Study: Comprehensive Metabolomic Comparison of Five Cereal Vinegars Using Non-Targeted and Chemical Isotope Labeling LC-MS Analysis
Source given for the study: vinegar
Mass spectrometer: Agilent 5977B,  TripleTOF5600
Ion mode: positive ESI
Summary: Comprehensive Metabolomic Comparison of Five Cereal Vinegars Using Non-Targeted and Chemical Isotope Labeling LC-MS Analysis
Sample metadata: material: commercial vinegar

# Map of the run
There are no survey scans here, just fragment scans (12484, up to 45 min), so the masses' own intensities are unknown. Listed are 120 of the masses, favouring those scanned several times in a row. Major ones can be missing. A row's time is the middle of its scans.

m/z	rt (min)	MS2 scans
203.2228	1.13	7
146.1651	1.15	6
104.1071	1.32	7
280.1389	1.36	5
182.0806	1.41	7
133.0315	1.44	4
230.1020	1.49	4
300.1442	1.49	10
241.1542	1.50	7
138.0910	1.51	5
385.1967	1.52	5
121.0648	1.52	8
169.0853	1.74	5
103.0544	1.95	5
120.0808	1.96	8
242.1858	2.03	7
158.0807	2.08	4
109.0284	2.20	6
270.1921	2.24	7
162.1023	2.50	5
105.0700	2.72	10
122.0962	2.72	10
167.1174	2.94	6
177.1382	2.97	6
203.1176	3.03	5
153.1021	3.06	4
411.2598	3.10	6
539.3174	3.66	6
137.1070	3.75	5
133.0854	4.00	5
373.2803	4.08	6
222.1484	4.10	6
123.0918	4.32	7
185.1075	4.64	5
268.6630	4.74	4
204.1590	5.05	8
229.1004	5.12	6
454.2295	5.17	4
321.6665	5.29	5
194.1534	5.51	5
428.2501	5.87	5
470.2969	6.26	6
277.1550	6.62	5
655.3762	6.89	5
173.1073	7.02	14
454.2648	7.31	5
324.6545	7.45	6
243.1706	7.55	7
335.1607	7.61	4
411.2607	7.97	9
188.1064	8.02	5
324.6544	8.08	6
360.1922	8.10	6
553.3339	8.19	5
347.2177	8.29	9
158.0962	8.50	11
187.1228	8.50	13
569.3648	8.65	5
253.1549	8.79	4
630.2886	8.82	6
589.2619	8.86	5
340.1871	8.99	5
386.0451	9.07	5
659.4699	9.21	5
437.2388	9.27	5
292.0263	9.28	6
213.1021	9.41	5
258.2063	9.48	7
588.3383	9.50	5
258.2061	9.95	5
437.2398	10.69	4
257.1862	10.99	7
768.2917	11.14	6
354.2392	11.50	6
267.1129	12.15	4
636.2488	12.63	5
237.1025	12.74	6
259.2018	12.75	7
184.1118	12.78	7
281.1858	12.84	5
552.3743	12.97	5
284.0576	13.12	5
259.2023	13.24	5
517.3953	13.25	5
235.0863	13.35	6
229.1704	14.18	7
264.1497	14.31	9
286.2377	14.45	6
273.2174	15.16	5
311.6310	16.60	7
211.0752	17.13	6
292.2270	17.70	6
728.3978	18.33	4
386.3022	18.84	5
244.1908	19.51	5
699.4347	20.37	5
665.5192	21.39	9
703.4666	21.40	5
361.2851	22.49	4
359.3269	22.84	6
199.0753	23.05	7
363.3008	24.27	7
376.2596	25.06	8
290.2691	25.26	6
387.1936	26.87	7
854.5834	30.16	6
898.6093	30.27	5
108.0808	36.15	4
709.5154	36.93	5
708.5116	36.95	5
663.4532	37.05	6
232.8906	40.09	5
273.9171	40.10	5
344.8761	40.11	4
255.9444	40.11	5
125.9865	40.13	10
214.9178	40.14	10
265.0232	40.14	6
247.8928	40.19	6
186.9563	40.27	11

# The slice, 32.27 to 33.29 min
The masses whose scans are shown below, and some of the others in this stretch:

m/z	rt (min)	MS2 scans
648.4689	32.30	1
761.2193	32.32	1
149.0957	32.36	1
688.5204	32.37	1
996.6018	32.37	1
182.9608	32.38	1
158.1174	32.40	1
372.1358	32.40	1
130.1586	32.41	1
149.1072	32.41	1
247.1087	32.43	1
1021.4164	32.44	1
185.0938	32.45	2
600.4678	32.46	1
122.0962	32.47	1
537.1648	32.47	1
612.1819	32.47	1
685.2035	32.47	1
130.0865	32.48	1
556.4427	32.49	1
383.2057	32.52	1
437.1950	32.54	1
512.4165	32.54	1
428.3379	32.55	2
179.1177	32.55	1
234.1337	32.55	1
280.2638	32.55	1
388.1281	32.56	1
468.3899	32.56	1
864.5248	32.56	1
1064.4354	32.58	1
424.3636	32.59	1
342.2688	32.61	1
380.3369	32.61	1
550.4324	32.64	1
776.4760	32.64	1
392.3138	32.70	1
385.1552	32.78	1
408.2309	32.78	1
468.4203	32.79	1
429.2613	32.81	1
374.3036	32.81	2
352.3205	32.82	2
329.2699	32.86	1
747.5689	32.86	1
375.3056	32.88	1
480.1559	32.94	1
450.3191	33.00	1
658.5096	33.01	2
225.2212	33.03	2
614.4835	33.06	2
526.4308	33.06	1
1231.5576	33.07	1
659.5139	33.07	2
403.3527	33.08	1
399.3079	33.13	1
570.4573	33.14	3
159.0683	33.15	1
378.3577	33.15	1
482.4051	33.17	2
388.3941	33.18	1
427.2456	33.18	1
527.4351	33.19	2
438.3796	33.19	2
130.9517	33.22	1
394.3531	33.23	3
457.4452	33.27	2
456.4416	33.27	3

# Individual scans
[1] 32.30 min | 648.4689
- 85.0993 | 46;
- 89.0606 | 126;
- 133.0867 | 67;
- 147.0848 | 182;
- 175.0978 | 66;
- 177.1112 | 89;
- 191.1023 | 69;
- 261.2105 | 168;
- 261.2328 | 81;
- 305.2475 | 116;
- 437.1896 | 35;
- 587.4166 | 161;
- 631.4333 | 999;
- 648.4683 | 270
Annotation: Fragments with one fitting formula: 133.0867 C6H13O3+, 89.0606 C4H9O2+.

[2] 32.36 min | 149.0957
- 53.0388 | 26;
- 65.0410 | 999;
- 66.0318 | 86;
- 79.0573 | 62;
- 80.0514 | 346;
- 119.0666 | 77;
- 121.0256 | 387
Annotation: Best ion formula, uncertain: C10H13O+. Much of the strong signal is not assigned to this ion.

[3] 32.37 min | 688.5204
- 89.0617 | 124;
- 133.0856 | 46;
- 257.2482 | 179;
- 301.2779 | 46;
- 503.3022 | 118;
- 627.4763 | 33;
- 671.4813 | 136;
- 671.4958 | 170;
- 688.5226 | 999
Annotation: Best ion formula, uncertain: C34H74NO12+.
Fragment ions:
- 688.5226: precursor
- 671.4958: C34H71O12+ (NH3 lost)
- 301.2779: C21H35N+•
- 257.2482: C16H33O2+
- 133.0856: C6H13O3+

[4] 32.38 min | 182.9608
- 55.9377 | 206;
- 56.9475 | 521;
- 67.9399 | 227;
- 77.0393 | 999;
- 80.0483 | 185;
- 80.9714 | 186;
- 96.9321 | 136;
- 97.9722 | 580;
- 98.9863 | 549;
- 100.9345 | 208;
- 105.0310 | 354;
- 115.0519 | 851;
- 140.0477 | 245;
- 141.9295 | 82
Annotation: Reads as inorganic or metal-containing ion.

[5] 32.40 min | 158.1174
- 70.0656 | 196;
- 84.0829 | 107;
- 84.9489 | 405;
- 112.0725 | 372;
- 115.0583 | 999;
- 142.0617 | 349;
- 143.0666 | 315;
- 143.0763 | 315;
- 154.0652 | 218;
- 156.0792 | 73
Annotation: Best ion formula, uncertain: C8H16NO2+.

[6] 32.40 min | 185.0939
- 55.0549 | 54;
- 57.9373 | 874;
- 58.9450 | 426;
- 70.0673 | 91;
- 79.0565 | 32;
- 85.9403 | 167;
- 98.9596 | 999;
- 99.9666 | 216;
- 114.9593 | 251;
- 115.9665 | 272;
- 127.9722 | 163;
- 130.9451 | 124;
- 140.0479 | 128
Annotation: Reads as inorganic or metal-containing ion.

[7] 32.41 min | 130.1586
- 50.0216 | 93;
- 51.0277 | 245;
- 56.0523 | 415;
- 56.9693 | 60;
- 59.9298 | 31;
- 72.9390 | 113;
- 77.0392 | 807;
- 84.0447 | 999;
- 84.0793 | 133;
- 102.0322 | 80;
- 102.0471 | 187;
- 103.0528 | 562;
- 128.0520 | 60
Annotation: The ion is C8H20N+. Much of the strong signal is not assigned to this ion.

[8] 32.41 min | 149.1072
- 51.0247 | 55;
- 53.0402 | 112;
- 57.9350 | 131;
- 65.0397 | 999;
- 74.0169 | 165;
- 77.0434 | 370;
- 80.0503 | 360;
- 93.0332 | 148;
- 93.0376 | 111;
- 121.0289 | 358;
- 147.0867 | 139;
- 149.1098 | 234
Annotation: Ion C9H13N2+, likely [M+H]+ of C9H12N2; structure open.

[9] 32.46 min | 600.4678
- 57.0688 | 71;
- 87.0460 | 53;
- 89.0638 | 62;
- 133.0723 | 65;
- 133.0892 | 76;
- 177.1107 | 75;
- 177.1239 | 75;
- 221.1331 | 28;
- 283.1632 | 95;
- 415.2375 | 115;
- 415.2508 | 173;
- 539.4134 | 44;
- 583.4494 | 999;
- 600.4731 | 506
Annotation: The ion is C30H66NO10+. This scan alone may not settle the call.

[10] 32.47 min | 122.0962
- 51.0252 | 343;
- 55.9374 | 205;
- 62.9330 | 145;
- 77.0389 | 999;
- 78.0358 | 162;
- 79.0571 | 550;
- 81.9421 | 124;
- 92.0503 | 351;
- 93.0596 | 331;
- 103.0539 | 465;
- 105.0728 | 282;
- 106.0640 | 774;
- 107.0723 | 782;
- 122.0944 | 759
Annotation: Neutral losses: C2H7N to 77.0389. Candidate ion formulas, none certain: C8H12N+, score 0.72. The first would be C8H11N as [M+H]+. Assuming C8H12N+: fragment formulas: 106.0640 C7H8N+, 92.0503 C6H6N+, 77.0389 C6H5+. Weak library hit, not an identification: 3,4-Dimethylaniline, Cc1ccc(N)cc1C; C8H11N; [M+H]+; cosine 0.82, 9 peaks.

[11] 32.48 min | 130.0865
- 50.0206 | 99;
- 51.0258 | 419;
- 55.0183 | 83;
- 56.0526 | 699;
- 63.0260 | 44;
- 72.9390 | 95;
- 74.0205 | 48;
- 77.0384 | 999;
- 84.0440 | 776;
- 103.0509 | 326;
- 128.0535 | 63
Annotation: Ion C6H12NO2+, likely [M+H]+ of C6H11NO2; structure open.
Fragment ions:
- 84.0440: C4H6NO+ (C2H6O lost)
- 77.0384: C6H5+ (2 H2O + NH3 lost)
- 55.0183: C3H3O+ (C3H9NO lost)

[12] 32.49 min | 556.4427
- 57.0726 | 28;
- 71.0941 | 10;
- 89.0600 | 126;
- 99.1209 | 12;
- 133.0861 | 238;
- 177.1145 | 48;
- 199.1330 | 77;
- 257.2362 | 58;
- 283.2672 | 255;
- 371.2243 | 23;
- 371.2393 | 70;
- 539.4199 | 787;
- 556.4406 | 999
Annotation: Best ion formula, uncertain: C28H62NO9+. The call may need more than this one scan.

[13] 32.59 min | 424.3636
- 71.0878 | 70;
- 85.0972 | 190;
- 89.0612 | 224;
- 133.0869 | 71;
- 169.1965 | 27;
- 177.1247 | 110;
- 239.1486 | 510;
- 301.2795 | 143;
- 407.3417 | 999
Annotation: The ion is C22H50NO6+. This scan alone may not settle the call.

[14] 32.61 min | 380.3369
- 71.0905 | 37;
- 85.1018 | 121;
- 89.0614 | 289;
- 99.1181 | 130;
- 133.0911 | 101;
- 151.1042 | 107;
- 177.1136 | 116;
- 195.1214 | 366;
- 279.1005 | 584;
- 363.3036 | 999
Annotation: Best ion formula, uncertain: C20H46NO5+. Much of the strong signal is not assigned to this ion.

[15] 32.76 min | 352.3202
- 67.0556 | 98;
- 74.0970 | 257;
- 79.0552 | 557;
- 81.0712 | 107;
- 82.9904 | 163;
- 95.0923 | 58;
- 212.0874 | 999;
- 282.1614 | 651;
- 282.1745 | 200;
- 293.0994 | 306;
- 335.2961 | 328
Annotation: Best ion formula, uncertain: C22H42NO2+. This scan alone may not settle the call.

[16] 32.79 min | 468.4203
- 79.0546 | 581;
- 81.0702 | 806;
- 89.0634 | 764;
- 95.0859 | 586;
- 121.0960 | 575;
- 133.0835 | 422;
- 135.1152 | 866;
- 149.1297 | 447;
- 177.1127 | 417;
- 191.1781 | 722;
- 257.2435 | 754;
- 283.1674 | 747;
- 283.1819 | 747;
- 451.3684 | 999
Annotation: Fragments with one fitting formula: 121.0960 C4H13N2O2+, 95.0859 C7H11+, 81.0702 C6H9+, 79.0546 C6H7+.

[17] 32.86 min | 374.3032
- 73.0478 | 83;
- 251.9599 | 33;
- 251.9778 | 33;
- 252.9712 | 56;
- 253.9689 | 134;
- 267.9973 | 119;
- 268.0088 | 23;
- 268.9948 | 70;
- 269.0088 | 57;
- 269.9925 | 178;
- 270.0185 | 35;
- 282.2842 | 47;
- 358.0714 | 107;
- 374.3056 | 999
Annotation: Best ion formula, uncertain: C22H41NNaO2+. Another ion of the same compound would help confirm this.

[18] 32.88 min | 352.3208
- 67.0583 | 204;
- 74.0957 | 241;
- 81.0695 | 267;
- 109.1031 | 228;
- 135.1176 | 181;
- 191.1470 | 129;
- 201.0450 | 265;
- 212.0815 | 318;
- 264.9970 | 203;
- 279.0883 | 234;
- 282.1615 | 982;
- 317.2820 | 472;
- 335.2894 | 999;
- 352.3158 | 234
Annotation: Best ion formula, uncertain: C22H42NO2+.

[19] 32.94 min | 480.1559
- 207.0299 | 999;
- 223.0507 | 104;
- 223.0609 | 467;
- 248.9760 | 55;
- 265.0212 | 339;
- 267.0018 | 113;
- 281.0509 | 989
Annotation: Reads as siloxane background ion.

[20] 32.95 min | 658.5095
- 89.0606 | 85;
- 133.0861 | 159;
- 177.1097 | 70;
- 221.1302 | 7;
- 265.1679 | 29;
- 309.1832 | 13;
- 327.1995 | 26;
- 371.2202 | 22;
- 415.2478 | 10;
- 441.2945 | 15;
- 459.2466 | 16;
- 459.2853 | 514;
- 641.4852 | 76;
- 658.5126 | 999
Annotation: Best ion formula, uncertain: C33H72NO11+.

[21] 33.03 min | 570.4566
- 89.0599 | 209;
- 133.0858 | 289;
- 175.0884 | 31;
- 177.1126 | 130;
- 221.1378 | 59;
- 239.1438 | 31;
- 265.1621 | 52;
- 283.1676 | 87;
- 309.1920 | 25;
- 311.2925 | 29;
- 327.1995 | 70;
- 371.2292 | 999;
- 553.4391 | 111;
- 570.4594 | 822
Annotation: Ion C29H64NO9+, likely [M+NH4]+ of C29H60O9; structure open.
Fragment ions:
- 570.4594: precursor
- 371.2292: C16H35O9+
- 327.1995: C14H31O8+
- 221.1378: C10H21O5+
- 177.1126: C8H17O4+
- 133.0858: C6H13O3+
- 89.0599: C4H9O2+
Chance of each structure for C29H60O9 [M+NH4]+:
- 0.23 CCCCCCCCCCCC(C)OCCOCCOCCOCCOCCOCCOCCOCCO
- 0.06 CCCCCCCCCCCCCOCCOCCOCCOCCOCCOCCOCCOCCO
- 0.03 CCCCCCC(CCCCCC)OCCOCCOCCOCCOCCOCCOCCOCCO (in silico)
- 0.68 not listed

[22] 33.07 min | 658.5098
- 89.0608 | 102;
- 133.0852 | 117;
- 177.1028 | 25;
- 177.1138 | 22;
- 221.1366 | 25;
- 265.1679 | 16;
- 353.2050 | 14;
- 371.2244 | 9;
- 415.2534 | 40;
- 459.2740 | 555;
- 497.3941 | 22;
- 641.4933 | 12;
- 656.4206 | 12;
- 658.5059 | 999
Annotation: Best ion formula, uncertain: C33H72NO11+. This scan alone may not settle the call.

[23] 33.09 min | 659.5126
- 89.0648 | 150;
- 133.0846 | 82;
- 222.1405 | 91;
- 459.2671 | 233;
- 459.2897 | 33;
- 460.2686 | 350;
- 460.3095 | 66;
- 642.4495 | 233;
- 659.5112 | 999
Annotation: Best ion formula, uncertain: C33H72NO11+. The selected precursor is its M+1 isotope peak.

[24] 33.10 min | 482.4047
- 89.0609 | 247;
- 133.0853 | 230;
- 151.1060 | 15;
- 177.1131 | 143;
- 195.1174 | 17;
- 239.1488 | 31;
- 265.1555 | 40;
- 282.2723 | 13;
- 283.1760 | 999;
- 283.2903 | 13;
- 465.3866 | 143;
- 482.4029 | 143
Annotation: Ion C25H56NO7+, likely [M+NH4]+ of C25H52O7; structure open. Likely class: Organooxygen compounds.
Fragment ions:
- 482.4029: precursor
- 283.1760: C12H27O7+
Chance of each structure for C25H52O7 [M+NH4]+:
- 0.22 CCCCCCCCCCCCCOCCOCCOCCOCCOCCOCCO
- 0.10 CCCCCCCCCCCC(C)OCCOCCOCCOCCOCCOCCO (in silico)
- 0.68 not listed

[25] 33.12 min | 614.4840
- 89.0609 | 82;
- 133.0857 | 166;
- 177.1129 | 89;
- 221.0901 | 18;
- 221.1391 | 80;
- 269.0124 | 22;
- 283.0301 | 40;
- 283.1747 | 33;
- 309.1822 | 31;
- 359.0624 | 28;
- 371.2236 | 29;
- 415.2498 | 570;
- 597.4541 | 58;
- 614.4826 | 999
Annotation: Ion C31H68NO10+, likely [M+NH4]+ of C31H64O10; structure open.

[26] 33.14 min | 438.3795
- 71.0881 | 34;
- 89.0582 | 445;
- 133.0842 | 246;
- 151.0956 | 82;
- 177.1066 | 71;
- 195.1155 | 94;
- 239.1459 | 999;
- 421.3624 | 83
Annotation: The ion is C23H52NO6+. This scan alone may not settle the call. Much of the strong signal is not assigned to this ion.

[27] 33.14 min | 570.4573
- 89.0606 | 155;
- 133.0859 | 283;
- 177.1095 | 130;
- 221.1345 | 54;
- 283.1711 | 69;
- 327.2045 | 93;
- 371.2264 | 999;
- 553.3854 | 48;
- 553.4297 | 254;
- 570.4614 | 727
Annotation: Ion C29H64NO9+, likely [M+NH4]+ of C29H60O9; structure open.
Fragment ions:
- 570.4614: precursor
- 553.4297: C29H61O9+ (NH3 lost)
- 371.2264: C16H35O9+
- 133.0859: C6H13O3+
- 89.0606: C4H9O2+
Chance of each structure for C29H60O9 [M+NH4]+:
- 0.23 CCCCCCCCCCCC(C)OCCOCCOCCOCCOCCOCCOCCOCCO
- 0.06 CCCCCCCCCCCCCOCCOCCOCCOCCOCCOCCOCCOCCO
- 0.03 CCCCCCC(CCCCCC)OCCOCCOCCOCCOCCOCCOCCOCCO (in silico)
- 0.68 not listed

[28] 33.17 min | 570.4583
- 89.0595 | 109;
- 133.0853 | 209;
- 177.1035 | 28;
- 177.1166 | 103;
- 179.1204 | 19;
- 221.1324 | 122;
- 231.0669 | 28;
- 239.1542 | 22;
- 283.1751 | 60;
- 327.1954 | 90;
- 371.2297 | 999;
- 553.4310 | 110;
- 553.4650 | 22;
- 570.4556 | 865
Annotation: Ion C29H64NO9+, likely [M+NH4]+ of C29H60O9; structure open.
Fragment ions:
- 570.4556: precursor
- 553.4310: C29H61O9+ (NH3 lost)
- 371.2297: C16H35O9+
- 283.1751: C12H27O7+
- 221.1324: C17H17+
- 133.0853: C6H13O3+
- 89.0595: C4H9O2+
Chance of each structure for C29H60O9 [M+NH4]+:
- 0.23 CCCCCCCCCCCC(C)OCCOCCOCCOCCOCCOCCOCCOCCO
- 0.06 CCCCCCCCCCCCCOCCOCCOCCOCCOCCOCCOCCOCCO
- 0.03 CCCCCCC(CCCCCC)OCCOCCOCCOCCOCCOCCOCCOCCO (in silico)
- 0.68 not listed

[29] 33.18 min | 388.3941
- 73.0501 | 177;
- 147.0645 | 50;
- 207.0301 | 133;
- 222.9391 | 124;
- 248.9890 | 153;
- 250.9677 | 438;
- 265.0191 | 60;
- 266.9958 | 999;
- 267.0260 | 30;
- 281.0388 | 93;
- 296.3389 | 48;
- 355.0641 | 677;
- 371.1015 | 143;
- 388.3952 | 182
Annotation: Best ion formula, uncertain: C27H50N+. Much of the strong signal is not assigned to this ion.

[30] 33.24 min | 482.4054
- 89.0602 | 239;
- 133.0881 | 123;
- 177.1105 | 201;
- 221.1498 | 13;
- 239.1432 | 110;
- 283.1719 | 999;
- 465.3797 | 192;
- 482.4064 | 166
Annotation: Ion C25H56NO7+, likely [M+NH4]+ of C25H52O7; structure open.

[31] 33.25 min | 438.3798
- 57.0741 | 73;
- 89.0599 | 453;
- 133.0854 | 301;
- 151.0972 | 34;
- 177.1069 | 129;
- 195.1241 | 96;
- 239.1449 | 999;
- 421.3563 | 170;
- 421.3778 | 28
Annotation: Ion C23H52NO6+, likely [M+NH4]+ of C23H48O6; structure open.

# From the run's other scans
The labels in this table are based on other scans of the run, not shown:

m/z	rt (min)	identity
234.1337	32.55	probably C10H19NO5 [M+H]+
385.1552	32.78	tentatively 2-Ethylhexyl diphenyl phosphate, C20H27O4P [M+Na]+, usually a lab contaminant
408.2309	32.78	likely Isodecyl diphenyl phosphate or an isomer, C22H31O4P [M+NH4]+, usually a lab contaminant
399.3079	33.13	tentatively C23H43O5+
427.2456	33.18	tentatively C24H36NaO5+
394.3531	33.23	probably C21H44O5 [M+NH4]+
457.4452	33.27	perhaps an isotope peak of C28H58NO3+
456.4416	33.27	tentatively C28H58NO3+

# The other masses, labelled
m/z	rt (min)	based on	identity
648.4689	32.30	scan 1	unknown
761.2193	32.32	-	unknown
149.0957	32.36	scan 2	tentatively C10H13O+ (the spectrum may be mixed)
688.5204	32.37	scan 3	tentatively C34H74NO12+
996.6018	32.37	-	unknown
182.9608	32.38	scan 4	probably an inorganic or metal-containing ion
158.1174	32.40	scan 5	tentatively C8H16NO2+
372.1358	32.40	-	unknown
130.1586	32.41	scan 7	probably C8H20N+ (the spectrum may be mixed)
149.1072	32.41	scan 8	probably C9H12N2 [M+H]+
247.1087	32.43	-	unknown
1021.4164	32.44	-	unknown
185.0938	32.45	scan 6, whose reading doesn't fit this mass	unknown
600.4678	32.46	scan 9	probably C30H66NO10+
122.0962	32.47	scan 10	unknown
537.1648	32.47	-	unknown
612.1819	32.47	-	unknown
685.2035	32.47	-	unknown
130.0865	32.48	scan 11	probably C6H11NO2 [M+H]+
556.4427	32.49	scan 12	tentatively C28H62NO9+
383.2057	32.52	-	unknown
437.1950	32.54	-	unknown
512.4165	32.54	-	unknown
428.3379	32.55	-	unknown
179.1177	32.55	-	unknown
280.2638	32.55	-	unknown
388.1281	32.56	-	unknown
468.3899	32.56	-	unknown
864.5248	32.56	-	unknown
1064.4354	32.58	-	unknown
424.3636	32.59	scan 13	probably C22H50NO6+
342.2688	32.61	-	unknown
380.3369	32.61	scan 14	tentatively C20H46NO5+ (the spectrum may be mixed)
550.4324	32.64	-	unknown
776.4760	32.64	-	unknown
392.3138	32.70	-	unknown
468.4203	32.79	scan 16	unknown
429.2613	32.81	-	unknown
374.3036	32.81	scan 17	tentatively C22H41NNaO2+
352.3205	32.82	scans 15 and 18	tentatively C22H42NO2+
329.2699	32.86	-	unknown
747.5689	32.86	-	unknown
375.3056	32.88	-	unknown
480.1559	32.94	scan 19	probably a siloxane background ion
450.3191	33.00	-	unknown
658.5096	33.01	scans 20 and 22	tentatively C33H72NO11+
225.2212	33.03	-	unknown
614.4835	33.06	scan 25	probably C31H64O10 [M+NH4]+
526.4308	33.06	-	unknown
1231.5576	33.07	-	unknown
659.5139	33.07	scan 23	perhaps an isotope peak of C33H72NO11+
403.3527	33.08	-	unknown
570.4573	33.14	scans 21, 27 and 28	probably C29H60O9 [M+NH4]+
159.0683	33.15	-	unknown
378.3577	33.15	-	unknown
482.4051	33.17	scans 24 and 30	probably C25H52O7 [M+NH4]+
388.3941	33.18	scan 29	tentatively C27H50N+ (the spectrum may be mixed)
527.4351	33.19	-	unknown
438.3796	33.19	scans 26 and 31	probably C23H48O6 [M+NH4]+
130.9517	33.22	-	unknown